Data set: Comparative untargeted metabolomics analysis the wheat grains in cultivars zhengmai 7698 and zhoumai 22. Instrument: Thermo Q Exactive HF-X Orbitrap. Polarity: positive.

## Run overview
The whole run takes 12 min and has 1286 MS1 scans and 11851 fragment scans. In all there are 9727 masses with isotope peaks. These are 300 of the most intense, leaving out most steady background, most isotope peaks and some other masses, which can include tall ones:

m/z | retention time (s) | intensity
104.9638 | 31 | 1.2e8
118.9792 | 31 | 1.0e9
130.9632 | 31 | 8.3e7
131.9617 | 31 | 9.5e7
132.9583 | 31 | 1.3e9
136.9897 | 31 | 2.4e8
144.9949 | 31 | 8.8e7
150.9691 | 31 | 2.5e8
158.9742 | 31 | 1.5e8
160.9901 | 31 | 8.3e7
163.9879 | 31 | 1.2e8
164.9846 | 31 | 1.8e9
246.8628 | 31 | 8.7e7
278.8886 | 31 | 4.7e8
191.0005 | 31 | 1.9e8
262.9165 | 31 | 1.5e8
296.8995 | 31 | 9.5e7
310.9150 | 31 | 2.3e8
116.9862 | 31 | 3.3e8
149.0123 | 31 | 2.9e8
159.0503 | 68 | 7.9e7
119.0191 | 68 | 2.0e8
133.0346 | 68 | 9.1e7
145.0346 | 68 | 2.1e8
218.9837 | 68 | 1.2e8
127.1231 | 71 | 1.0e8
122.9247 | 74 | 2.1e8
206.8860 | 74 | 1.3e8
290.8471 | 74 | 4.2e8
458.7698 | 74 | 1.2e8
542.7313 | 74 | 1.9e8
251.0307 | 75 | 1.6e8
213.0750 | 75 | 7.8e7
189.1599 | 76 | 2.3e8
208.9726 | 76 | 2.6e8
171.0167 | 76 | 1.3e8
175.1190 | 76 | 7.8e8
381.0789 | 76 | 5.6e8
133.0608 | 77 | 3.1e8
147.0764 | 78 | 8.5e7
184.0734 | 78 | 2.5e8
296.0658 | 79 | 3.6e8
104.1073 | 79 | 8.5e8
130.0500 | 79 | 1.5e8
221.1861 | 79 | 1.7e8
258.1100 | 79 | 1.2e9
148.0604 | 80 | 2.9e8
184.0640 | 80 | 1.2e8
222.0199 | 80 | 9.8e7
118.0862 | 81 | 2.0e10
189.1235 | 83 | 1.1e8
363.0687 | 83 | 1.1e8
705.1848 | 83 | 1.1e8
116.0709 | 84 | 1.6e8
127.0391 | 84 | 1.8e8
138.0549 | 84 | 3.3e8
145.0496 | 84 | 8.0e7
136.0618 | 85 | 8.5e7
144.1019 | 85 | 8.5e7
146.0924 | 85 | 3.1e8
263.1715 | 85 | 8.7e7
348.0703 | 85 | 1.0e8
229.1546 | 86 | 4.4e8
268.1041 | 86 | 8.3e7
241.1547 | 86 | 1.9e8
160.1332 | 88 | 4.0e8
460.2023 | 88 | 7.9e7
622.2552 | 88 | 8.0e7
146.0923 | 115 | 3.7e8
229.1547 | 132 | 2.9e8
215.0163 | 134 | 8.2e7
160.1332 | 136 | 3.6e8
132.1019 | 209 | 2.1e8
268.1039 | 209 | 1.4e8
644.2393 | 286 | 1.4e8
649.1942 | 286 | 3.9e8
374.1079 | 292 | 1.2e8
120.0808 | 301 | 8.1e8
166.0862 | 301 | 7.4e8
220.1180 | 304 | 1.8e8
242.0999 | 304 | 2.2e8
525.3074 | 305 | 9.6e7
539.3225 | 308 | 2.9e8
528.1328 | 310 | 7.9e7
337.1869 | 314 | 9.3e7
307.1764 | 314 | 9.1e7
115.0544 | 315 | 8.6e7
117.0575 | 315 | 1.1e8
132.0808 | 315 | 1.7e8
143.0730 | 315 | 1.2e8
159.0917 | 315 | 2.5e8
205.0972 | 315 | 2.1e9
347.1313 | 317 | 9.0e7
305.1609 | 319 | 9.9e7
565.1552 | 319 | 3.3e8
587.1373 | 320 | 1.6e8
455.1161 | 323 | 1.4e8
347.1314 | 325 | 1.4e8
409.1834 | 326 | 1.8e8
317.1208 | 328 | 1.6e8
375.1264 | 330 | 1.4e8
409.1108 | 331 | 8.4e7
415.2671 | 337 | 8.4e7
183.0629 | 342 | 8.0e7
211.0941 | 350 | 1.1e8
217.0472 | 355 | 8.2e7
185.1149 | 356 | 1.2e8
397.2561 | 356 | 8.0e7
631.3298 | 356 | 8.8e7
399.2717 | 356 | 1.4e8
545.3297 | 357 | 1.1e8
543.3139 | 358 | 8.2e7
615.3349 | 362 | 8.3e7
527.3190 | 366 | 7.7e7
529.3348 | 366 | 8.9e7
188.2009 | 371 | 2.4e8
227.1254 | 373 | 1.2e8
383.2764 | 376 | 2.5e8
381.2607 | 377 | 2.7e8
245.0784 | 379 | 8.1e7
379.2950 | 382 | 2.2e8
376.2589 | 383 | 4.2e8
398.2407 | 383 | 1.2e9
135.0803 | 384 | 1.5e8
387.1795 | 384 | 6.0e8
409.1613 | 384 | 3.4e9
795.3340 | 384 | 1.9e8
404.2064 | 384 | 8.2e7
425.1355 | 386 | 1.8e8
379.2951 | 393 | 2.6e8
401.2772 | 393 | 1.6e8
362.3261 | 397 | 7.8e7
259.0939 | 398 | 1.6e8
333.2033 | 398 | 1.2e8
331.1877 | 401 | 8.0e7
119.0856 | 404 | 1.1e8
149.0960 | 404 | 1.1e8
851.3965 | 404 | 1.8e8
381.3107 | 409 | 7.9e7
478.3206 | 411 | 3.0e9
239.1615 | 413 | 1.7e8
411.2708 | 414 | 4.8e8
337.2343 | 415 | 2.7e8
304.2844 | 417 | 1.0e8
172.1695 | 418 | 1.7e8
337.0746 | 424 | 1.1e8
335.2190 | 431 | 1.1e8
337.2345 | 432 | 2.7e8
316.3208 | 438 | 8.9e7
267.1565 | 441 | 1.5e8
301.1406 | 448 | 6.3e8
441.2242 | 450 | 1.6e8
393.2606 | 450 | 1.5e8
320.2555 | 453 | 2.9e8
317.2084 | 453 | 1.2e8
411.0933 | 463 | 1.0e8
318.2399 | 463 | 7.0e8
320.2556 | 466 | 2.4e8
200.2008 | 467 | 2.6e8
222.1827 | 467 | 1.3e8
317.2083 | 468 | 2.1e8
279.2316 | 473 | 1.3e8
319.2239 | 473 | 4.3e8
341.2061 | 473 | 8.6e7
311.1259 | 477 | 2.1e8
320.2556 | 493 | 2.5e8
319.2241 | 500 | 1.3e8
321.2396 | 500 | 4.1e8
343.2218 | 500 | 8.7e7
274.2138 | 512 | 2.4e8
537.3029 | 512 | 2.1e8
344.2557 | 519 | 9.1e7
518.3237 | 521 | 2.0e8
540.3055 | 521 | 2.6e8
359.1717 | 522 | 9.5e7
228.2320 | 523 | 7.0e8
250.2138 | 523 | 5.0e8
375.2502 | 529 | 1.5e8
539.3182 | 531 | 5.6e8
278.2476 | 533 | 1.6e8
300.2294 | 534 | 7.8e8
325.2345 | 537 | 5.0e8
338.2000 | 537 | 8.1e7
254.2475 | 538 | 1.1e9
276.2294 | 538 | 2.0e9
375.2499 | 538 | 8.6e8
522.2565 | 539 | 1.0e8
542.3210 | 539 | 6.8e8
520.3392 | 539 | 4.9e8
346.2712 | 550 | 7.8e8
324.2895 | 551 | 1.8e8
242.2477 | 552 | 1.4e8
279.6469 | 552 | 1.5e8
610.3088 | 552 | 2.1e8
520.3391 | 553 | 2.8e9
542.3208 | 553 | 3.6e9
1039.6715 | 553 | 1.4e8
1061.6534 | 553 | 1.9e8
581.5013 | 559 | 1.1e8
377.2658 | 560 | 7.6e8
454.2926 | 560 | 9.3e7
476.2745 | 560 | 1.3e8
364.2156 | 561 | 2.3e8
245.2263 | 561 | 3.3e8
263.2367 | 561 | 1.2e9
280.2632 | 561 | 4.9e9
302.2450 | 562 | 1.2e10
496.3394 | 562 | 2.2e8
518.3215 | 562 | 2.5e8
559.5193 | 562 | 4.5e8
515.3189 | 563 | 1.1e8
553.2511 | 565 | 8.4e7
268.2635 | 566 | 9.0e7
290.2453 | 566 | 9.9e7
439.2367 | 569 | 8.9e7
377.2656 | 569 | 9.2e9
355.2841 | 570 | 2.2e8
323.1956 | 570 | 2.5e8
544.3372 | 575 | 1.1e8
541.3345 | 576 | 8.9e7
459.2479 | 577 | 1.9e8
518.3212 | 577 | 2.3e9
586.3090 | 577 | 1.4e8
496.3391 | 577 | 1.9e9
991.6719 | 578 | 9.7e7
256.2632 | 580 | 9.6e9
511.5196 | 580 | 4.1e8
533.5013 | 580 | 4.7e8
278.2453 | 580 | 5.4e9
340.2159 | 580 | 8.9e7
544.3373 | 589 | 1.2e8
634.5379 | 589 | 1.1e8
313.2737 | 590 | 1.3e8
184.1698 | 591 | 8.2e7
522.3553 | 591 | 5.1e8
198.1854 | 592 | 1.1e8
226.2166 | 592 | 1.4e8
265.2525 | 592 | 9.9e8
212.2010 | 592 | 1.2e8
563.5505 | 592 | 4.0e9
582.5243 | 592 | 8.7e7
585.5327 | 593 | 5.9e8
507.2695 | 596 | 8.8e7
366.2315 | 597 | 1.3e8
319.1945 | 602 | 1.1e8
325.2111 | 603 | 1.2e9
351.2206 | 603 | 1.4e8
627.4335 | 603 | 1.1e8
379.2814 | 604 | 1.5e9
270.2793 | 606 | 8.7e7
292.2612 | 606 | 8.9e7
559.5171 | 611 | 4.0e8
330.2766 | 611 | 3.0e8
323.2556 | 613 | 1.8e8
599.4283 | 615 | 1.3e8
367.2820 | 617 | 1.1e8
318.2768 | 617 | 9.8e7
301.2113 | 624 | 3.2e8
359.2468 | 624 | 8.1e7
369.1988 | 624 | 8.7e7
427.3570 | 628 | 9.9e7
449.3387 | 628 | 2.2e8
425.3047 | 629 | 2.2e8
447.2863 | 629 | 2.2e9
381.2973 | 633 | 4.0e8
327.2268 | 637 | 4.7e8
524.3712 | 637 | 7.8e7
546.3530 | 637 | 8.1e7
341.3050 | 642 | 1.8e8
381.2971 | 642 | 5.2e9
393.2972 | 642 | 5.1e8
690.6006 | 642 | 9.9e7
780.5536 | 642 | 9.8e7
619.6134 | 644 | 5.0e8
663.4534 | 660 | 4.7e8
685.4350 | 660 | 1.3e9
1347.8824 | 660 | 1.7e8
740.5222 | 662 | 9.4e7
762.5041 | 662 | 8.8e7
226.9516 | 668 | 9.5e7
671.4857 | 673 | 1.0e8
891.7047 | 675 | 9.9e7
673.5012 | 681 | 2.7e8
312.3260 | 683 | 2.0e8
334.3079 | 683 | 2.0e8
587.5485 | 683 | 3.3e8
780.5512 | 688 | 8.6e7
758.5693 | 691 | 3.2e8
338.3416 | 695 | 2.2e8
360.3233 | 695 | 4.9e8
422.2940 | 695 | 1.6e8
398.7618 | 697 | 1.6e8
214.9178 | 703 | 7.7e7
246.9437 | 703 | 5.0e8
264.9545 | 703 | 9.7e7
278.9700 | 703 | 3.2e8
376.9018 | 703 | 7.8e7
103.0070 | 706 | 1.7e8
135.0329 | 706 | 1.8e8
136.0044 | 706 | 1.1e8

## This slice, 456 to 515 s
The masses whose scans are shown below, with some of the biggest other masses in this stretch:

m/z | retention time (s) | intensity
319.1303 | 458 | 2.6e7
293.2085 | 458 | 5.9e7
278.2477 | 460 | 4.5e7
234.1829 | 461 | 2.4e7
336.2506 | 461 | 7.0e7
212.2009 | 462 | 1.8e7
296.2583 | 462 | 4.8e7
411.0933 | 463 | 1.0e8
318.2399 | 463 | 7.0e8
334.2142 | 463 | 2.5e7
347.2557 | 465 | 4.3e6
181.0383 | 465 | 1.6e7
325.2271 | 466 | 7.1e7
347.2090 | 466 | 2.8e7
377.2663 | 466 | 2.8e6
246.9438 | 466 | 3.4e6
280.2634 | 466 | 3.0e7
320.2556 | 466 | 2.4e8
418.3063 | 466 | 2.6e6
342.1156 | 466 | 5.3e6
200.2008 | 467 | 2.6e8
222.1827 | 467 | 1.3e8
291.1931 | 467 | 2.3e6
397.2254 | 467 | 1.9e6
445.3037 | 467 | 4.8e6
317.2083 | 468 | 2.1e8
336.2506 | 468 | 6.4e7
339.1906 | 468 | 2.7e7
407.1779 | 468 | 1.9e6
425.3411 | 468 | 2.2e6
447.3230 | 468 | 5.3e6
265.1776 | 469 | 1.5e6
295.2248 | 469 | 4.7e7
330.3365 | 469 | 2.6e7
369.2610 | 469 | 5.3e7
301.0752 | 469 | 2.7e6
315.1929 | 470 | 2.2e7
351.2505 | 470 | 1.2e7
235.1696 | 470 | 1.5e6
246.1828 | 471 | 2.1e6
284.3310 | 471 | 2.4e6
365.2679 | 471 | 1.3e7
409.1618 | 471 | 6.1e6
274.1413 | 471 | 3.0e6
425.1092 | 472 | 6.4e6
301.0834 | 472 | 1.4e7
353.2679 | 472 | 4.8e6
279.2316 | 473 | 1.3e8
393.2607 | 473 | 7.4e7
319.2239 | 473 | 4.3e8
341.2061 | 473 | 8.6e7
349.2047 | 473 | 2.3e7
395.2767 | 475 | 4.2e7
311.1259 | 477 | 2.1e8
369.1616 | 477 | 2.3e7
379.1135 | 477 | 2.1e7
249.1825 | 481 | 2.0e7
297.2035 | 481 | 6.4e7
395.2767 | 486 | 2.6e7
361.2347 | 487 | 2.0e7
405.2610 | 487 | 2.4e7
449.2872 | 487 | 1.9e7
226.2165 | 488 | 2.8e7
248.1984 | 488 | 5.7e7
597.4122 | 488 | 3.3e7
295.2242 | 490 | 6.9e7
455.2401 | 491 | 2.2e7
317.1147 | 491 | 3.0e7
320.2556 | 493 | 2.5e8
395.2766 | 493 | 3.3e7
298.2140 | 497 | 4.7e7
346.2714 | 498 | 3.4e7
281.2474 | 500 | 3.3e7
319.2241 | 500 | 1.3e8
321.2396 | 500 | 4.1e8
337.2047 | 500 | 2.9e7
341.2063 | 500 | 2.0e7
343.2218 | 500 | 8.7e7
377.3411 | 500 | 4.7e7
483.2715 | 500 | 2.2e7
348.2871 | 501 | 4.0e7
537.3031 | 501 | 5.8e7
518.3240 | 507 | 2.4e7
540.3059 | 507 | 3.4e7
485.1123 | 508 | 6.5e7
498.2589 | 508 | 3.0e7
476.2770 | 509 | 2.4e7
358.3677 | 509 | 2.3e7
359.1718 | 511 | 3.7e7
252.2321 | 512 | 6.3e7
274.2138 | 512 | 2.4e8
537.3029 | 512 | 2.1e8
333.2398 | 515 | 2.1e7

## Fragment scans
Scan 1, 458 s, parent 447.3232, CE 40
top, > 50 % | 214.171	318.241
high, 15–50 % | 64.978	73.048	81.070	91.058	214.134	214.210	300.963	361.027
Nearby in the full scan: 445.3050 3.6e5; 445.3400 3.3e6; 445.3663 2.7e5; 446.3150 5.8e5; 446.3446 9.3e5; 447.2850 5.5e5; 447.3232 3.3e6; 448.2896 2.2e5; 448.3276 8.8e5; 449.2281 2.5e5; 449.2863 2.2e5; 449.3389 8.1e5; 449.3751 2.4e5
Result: Ion formula probably C29H44NaO2+. Another ion of the same compound would help confirm this.

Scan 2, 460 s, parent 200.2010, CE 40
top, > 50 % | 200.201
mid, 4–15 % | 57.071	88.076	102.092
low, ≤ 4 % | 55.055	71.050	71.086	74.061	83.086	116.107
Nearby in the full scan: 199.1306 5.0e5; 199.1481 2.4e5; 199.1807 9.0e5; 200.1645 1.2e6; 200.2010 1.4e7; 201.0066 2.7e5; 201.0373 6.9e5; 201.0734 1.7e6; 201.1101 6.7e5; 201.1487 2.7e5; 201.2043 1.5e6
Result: Likely Dodecanamide, CCCCCCCCCCCC(N)=O or a close isomer (C12H25NO, [M+H]+). Likely class: Fatty Acyls.
Fragment ions:
- m/z 55.055 C4H7+
- m/z 57.071 C4H9+
- m/z 71.050 C4H7O+
- m/z 71.086 C5H11+
- m/z 74.061 C3H8NO+
- m/z 83.086 C6H11+
- m/z 88.076 C4H10NO+
- m/z 102.092 C5H12NO+
- m/z 116.107 C6H14NO+
- m/z 200.201 precursor

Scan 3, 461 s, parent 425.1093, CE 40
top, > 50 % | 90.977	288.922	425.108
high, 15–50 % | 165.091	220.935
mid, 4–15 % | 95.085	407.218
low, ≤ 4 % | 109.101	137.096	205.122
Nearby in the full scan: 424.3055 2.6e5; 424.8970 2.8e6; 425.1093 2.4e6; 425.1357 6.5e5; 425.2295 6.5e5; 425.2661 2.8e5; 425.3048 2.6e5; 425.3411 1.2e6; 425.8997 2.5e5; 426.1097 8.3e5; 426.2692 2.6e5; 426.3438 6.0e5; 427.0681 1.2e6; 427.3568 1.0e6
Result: Low-mass fragments fit 109.101 C8H13+, 95.085 C7H11+. Formula: undetermined. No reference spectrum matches. The spectrum may be mixed.

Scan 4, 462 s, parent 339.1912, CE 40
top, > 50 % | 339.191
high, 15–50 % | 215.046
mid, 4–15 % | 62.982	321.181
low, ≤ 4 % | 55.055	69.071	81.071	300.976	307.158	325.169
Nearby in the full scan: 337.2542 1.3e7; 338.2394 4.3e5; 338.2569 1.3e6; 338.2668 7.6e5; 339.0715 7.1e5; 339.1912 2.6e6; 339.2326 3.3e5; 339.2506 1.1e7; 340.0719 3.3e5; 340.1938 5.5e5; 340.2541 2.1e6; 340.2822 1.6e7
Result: Precursor loses H2O to 321.181. Low-mass fragments fit 69.071 C5H9+. Formula: undetermined. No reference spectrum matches. The spectrum may be mixed.

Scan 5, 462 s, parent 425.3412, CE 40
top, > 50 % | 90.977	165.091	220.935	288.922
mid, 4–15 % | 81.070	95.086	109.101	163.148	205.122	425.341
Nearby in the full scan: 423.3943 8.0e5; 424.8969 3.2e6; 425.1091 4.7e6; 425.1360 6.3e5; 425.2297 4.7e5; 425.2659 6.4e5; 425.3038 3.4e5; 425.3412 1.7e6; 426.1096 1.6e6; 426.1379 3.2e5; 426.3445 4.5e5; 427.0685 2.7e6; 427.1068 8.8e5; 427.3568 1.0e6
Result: Ion formula probably C29H45O2+. The spectrum may be mixed.

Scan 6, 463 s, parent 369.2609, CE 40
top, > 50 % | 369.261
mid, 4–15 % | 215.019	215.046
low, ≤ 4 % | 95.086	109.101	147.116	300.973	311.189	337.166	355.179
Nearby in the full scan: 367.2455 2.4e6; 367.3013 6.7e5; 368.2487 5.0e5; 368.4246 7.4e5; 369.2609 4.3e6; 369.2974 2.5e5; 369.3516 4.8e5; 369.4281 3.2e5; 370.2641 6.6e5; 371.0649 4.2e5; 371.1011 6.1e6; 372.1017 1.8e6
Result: Low-mass fragments fit 109.101 C8H13+, 95.086 C7H11+. Formula: undetermined. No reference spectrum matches.

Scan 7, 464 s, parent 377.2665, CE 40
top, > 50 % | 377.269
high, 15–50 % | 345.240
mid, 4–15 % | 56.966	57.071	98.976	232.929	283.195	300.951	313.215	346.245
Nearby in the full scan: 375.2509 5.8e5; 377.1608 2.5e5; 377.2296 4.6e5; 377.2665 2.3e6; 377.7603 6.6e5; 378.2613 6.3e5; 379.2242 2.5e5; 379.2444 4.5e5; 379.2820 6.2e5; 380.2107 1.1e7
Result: Ion formula probably C21H38NaO4+.
Fragment ions:
- m/z 57.071 C4H9+
- m/z 345.240 C20H34NaO3+
- m/z 377.269 precursor

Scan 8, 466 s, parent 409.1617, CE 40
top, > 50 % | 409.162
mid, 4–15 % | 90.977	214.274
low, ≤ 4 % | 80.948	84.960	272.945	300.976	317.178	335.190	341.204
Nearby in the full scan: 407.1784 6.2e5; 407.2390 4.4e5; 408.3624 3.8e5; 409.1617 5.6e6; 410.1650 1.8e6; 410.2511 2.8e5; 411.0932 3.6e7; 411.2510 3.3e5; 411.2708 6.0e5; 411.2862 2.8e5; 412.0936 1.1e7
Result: Formula: undetermined. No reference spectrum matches.

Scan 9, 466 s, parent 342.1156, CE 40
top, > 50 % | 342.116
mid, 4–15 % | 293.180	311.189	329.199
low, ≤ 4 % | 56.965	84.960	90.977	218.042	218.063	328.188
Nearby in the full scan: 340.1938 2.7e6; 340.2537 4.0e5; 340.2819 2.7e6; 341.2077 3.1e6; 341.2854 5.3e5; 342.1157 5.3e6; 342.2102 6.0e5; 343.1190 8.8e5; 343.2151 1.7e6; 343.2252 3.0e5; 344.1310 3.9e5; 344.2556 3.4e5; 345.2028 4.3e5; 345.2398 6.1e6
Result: Formula: undetermined. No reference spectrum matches.

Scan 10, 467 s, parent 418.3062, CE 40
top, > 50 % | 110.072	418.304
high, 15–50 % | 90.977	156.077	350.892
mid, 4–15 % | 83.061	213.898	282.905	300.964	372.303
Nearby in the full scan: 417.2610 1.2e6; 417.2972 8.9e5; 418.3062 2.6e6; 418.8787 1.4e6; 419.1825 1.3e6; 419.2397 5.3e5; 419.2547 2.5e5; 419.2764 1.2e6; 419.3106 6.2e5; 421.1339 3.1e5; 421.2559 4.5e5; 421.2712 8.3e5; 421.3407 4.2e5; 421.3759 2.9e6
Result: Candidate ion formulas, none certain: C24H40N3O3+ 0.93. Top candidate: [M+H]+ of C24H39N3O3. Under C24H40N3O3+: peaks explained: 372.303 C23H38N3O+, 156.077 C6H10N3O2+, 110.072 C5H8N3+, 83.061 C4H7N2+. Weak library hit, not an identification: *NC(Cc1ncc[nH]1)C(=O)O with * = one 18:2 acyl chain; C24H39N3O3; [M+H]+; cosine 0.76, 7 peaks.

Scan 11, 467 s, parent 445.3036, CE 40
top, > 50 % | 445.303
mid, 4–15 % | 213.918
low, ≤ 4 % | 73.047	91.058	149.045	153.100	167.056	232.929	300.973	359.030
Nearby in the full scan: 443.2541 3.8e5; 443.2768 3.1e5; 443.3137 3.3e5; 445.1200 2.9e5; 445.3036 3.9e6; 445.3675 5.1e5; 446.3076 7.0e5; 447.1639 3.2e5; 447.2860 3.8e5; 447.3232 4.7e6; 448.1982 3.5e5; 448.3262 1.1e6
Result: Low-mass fragments fit 149.045 C5H9O5+. Formula: undetermined. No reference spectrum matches.

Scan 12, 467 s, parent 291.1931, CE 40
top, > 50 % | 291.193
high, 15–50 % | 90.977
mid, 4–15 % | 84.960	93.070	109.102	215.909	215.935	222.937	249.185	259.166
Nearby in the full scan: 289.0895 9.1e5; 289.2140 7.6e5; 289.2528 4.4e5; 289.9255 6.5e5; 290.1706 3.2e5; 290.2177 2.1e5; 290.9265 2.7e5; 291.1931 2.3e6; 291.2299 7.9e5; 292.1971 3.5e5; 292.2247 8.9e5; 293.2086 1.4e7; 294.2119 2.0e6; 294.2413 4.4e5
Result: Ion formula probably C16H28NaO3+.

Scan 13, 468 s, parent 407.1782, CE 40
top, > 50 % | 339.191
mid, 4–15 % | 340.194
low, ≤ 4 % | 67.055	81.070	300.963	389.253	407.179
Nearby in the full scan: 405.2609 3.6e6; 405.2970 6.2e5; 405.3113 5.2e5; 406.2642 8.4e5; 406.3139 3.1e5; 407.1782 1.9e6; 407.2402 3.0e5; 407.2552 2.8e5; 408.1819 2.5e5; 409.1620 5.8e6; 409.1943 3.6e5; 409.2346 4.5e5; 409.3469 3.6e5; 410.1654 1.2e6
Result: Formula: undetermined. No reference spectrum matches.

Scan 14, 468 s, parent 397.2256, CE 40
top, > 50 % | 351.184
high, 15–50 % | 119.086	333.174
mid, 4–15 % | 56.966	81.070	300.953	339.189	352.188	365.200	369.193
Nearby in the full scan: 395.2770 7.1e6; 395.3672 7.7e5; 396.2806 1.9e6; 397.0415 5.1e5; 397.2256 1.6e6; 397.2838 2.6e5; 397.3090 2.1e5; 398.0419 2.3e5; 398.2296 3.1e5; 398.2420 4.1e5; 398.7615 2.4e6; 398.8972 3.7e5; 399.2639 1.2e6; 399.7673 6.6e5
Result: Precursor loses CH4O to 365.200, C2H6O to 351.184. Low-mass fragments fit 119.086 C9H11+, 81.070 C6H9+. Formula: undetermined. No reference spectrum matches.

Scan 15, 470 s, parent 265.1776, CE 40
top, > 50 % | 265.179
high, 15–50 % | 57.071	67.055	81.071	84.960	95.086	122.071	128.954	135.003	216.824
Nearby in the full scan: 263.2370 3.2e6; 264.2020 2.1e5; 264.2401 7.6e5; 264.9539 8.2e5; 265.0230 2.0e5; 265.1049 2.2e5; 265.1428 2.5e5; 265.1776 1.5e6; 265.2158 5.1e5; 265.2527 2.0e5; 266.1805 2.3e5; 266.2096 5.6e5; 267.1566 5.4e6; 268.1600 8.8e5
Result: Ion formula probably C14H26NaO3+. The spectrum may be mixed.

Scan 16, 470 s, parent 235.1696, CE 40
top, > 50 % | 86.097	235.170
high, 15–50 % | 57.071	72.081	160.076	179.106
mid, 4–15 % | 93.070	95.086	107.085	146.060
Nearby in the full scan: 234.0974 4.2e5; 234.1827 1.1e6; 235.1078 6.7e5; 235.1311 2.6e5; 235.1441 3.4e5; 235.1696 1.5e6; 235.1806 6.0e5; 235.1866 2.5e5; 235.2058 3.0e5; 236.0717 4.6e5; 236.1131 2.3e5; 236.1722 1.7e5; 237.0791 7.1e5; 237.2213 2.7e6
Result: Low-mass fragments fit 107.085 C8H11+, 95.086 C7H11+, 93.070 C7H9+, 86.097 C5H12N+, 72.081 C4H10N+, 57.071 C4H9+. Possible markers: 86.097 (leucine or isoleucine immonium). Formula: undetermined. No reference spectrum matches. The spectrum may be mixed.

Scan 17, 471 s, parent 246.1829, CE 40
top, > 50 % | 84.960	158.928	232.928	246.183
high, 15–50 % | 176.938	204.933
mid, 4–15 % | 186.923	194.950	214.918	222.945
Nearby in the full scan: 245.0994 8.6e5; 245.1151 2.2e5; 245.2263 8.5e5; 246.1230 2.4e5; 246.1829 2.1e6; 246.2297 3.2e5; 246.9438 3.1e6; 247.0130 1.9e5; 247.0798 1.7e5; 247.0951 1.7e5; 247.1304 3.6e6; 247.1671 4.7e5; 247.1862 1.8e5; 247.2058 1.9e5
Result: Likely inorganic or metal-containing ion.

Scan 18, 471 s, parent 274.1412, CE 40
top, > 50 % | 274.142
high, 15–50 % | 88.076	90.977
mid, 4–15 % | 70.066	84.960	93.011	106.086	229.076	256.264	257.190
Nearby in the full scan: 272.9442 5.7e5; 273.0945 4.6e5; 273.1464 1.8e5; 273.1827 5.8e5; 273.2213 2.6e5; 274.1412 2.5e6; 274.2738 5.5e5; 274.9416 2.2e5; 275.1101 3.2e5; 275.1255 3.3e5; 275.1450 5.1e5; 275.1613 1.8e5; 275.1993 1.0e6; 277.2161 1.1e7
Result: Low-mass fragments fit 106.086 C4H12NO2+, 88.076 C4H10NO+, 70.066 C4H8N+. Possible markers: 70.066 (proline immonium). Formula: undetermined. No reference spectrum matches.

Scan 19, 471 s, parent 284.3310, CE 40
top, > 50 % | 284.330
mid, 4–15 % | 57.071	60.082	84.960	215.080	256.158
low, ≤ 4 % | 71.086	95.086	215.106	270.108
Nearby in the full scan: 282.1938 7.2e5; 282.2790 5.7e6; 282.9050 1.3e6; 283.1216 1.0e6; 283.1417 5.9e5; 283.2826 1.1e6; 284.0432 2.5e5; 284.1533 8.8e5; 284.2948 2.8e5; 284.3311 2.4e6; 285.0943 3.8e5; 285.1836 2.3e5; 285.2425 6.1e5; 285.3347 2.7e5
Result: Low-mass fragments fit 71.086 C5H11+, 60.082 C3H10N+, 57.071 C4H9+. Formula: undetermined. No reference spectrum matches.

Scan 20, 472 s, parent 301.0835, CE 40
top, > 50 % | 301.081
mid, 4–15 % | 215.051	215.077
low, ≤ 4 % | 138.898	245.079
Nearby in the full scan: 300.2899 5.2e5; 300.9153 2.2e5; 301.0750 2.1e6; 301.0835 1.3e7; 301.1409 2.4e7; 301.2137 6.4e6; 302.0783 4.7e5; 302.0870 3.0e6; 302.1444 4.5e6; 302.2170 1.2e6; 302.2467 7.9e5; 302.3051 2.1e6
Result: Ion formula probably C18H14NaO3+. Another ion of the same compound would help confirm this. The spectrum may be mixed.

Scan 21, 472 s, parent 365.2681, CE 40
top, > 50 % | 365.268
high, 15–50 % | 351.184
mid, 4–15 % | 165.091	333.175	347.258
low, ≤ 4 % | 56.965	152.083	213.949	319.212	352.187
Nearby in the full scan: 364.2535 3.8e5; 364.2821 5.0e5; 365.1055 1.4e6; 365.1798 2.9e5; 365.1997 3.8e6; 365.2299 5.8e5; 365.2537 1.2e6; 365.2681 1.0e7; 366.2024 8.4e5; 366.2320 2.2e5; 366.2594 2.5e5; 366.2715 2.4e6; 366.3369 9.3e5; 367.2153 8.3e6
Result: Ion formula probably C22H37O4+. The call may need more than this one scan.

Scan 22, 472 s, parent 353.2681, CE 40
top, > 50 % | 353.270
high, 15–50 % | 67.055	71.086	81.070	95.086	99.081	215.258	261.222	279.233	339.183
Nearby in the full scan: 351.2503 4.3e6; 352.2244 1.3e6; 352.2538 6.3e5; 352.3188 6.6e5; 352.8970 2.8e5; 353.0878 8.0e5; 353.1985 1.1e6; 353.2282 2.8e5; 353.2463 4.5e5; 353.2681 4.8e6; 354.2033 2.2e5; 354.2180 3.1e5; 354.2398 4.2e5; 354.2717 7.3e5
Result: Composition C21H37O4+; not identified further.
Fragment ions:
- m/z 67.055 C5H7+
- m/z 71.086 C5H11+
- m/z 81.070 C6H9+
- m/z 95.086 C7H11+
- m/z 99.081 C6H11O+
- m/z 261.222 C18H29O+
- m/z 279.233 C18H31O2+
- m/z 353.270 precursor

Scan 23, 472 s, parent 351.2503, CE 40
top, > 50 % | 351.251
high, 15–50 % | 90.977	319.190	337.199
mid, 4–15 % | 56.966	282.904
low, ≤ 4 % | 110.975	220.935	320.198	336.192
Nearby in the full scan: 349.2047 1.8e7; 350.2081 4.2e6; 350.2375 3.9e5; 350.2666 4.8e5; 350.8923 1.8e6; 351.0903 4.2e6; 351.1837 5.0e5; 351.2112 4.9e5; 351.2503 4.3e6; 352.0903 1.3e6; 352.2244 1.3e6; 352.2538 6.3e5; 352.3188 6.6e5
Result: Composition C19H36NaO4+; not identified further. Another ion of the same compound would help confirm this. The spectrum may be mixed.

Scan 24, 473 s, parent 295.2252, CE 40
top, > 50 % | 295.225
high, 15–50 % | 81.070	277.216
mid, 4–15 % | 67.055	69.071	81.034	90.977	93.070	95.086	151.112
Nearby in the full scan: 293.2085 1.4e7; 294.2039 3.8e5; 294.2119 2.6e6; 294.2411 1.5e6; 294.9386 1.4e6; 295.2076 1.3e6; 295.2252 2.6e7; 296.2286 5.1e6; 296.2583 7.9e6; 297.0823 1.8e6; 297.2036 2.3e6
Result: Precursor loses H2O to 277.216. Low-mass fragments fit 95.086 C7H11+, 93.070 C7H9+, 81.070 C6H9+, 81.034 C5H5O+, 69.071 C5H9+, 67.055 C5H7+. Formula: undetermined. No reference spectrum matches.

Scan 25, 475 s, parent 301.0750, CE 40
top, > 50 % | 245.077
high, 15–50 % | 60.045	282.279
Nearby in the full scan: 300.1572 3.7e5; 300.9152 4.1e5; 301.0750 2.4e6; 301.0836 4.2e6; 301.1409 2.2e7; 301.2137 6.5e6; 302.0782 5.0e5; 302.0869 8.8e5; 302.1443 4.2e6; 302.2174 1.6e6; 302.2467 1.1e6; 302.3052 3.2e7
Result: Ion formula probably C18H15NaOP+. Another ion of the same compound would help confirm this. The spectrum may be mixed.

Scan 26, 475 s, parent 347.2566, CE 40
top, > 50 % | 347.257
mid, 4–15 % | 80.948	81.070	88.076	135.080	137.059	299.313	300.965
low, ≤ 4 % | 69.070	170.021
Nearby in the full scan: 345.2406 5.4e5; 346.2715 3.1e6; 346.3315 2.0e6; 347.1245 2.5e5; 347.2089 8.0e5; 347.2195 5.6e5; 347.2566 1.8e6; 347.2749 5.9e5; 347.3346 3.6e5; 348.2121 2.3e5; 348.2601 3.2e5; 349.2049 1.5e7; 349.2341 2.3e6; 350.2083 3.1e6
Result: Low-mass fragments fit 88.076 C4H10NO+, 81.070 C6H9+, 69.070 C5H9+. Formula: undetermined. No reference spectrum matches. The spectrum may be mixed.

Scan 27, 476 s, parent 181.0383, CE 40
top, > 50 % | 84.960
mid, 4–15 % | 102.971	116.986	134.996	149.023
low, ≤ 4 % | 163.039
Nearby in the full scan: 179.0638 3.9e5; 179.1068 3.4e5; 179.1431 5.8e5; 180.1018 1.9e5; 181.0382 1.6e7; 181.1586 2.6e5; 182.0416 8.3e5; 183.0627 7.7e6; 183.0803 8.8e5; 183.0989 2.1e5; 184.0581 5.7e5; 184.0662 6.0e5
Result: Likely inorganic or metal-containing ion.

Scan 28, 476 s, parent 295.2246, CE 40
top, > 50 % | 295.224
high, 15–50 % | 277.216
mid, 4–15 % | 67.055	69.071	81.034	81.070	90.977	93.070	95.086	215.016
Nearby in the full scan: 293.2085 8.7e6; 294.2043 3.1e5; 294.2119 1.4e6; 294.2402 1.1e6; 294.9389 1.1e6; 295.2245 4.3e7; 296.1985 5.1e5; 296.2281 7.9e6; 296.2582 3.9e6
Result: Precursor loses H2O to 277.216. Low-mass fragments fit 95.086 C7H11+, 93.070 C7H9+, 81.070 C6H9+, 81.034 C5H5O+, 69.071 C5H9+, 67.055 C5H7+. Formula: undetermined. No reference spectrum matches.

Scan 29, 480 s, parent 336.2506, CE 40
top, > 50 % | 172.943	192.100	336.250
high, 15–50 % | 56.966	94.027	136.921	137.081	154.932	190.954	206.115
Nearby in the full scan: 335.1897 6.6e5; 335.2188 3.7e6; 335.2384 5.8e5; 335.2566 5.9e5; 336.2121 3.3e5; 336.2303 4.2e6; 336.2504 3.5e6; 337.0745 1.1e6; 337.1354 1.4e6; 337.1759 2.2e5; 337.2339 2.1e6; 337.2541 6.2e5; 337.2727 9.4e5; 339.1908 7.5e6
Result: Ion formula probably C18H35NNaO3+. Another ion of the same compound would help confirm this. The spectrum may be mixed.

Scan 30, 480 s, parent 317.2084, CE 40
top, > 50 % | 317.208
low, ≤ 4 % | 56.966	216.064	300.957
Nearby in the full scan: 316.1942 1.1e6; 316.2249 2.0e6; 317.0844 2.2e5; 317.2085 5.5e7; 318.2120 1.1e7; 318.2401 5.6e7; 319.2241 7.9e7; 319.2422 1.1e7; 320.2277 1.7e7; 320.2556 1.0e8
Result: Composition C18H30NaO3+; not identified further. Another ion of the same compound would help confirm this.

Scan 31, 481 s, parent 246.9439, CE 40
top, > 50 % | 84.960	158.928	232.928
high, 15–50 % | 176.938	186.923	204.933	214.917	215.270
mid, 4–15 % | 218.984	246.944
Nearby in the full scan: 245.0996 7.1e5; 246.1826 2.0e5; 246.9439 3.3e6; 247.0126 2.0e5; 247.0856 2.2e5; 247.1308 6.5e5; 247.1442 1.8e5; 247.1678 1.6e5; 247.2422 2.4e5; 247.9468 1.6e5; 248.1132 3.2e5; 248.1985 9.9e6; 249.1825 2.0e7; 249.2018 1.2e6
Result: Likely inorganic or metal-containing ion.

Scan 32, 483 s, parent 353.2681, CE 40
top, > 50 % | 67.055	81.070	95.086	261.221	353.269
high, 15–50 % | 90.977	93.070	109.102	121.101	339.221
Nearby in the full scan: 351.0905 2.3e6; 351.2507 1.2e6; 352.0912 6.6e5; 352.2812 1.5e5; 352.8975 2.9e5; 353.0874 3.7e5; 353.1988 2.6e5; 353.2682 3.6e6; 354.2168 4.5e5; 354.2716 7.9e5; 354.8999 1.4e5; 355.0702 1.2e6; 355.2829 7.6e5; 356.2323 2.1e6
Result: Tentatively the lipid MG 18:3 (C21H36O4, [M+H]+).
Fragment ions:
- m/z 67.055 C5H7+
- m/z 81.070 C6H9+
- m/z 93.070 C7H9+
- m/z 95.086 C7H11+
- m/z 109.102 C8H13+
- m/z 121.101 C9H13+
- m/z 261.221 C18H29O+
- m/z 353.269 precursor

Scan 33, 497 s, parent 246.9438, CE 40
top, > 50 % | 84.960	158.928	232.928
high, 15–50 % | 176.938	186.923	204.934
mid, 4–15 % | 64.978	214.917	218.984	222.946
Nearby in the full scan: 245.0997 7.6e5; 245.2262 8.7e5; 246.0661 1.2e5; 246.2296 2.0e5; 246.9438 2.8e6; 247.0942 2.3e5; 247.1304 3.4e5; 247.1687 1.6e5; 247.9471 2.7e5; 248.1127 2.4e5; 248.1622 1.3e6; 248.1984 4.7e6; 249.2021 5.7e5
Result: Likely inorganic or metal-containing ion.

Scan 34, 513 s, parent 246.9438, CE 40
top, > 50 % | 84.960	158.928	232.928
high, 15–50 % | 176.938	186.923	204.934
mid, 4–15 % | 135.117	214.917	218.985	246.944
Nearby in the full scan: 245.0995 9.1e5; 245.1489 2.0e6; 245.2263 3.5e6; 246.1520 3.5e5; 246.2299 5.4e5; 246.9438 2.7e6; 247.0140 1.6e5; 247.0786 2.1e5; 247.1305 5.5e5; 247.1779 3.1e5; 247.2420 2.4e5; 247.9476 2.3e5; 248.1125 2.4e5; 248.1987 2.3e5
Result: Likely inorganic or metal-containing ion.

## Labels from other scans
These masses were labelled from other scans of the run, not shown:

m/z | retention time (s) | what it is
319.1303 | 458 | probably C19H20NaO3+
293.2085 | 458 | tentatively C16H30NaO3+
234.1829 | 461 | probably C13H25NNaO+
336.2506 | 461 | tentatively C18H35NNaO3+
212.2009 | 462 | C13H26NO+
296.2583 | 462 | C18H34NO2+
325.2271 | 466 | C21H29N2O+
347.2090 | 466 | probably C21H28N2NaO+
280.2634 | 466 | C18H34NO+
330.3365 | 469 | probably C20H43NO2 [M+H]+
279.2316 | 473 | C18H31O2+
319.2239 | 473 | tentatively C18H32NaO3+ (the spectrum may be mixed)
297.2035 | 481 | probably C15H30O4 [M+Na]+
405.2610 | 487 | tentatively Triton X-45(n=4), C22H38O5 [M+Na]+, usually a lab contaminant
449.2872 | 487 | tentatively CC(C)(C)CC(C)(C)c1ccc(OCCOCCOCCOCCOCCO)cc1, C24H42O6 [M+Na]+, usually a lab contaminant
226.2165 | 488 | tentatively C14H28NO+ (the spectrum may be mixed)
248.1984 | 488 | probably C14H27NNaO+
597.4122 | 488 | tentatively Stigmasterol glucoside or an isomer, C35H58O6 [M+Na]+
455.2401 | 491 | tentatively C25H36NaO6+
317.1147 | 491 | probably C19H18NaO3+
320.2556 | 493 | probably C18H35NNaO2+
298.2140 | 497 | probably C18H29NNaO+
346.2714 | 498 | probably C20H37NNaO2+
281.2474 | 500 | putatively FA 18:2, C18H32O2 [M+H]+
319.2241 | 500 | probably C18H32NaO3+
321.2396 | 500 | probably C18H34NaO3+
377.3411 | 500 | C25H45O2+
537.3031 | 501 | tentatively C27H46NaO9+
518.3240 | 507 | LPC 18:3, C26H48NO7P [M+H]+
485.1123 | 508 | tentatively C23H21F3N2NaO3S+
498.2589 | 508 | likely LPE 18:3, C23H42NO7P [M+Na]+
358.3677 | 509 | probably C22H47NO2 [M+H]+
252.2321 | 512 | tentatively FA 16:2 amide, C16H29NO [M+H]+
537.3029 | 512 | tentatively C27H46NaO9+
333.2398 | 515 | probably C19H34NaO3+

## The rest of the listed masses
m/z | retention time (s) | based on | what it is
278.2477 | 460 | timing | probably [M+H-H2O]+ of the molecule that gives 296.2583 (C18H33NO2)
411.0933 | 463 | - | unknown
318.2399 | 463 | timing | probably [M+Na]+ of the molecule that gives 296.2583 (C18H33NO2)
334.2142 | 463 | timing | probably [M+K]+ of the molecule that gives 296.2583 (C18H33NO2)
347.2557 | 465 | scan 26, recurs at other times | unknown (perhaps background, or a peak's tail)
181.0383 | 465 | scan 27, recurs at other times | probably an inorganic or metal-containing ion (perhaps background, or a peak's tail)
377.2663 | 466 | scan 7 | tentatively C21H38NaO4+
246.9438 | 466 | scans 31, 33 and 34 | probably an inorganic or metal-containing ion
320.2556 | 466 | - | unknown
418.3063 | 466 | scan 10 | unknown
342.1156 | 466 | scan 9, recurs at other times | unknown (perhaps background, or a peak's tail)
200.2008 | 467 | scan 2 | likely Dodecanamide or an isomer, C12H25NO [M+H]+, usually a lab contaminant
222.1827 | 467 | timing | probably [M+Na]+ of the molecule that gives 200.2008 (likely Dodecanamide or an isomer), usually a lab contaminant
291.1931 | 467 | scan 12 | tentatively C16H28NaO3+
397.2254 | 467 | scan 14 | unknown
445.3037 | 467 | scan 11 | unknown
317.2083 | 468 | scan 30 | probably C18H30NaO3+
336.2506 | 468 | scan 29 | tentatively C18H35NNaO3+ (the spectrum may be mixed)
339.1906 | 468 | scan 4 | unknown
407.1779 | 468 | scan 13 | unknown
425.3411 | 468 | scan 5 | tentatively C29H45O2+ (the spectrum may be mixed)
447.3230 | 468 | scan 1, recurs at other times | tentatively C29H44NaO2+ (perhaps background, or a peak's tail)
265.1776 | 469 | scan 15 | tentatively C14H26NaO3+ (the spectrum may be mixed)
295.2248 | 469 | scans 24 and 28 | unknown
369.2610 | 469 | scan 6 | unknown
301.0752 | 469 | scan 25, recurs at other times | tentatively C18H15NaOP+ (the spectrum may be mixed) (perhaps background, or a peak's tail)
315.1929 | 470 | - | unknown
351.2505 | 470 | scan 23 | probably C19H36NaO4+ (the spectrum may be mixed)
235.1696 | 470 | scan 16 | unknown
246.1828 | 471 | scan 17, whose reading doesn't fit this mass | unknown
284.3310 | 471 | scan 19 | unknown
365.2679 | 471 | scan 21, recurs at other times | tentatively C22H37O4+ (perhaps background, or a peak's tail)
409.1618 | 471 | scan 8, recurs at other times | unknown (perhaps background, or a peak's tail)
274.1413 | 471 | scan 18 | unknown
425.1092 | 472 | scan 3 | unknown
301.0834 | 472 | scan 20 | tentatively C18H14NaO3+ (the spectrum may be mixed)
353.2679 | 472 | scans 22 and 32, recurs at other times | tentatively MG 18:3, C21H36O4 [M+H]+ (perhaps background, or a peak's tail)
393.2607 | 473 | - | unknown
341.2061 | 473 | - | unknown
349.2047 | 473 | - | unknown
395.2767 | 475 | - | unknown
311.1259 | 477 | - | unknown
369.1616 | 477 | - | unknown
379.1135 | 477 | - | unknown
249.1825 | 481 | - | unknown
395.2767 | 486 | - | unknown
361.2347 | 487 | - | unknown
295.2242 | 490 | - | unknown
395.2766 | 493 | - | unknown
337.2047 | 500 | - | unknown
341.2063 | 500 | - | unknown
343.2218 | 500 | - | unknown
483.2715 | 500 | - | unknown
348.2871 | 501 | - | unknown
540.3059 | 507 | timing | probably [M+Na]+ of the molecule that gives 518.3240 (LPC 18:3)
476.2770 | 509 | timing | probably [M+H]+ of the molecule that gives 498.2589 (likely LPE 18:3)
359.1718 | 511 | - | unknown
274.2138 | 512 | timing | probably [M+Na]+ of the molecule that gives 252.2321 (tentatively FA 16:2 amide)

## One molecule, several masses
- At 462 s, 4 masses probably come from one molecule, C18H33NO2: 296.2583 [M+H]+, 318.2399 [M+Na]+, 334.2142 [M+K]+ and 278.2477 [M+H-H2O]+.
- At 467 s, 2 masses probably come from one molecule, likely Dodecanamide or an isomer (C12H25NO), usually a lab contaminant: 200.2008 [M+H]+ and 222.1827 [M+Na]+.
- At 507 s, 2 masses probably come from one molecule, LPC 18:3 (C26H48NO7P): 518.3240 [M+H]+ and 540.3059 [M+Na]+.
- At 508 s, 2 masses probably come from one molecule, likely LPE 18:3 (C23H42NO7P): 498.2589 [M+Na]+ and 476.2770 [M+H]+.
- At 512 s, 2 masses probably come from one molecule, tentatively FA 16:2 amide (C16H29NO): 252.2321 [M+H]+ and 274.2138 [M+Na]+.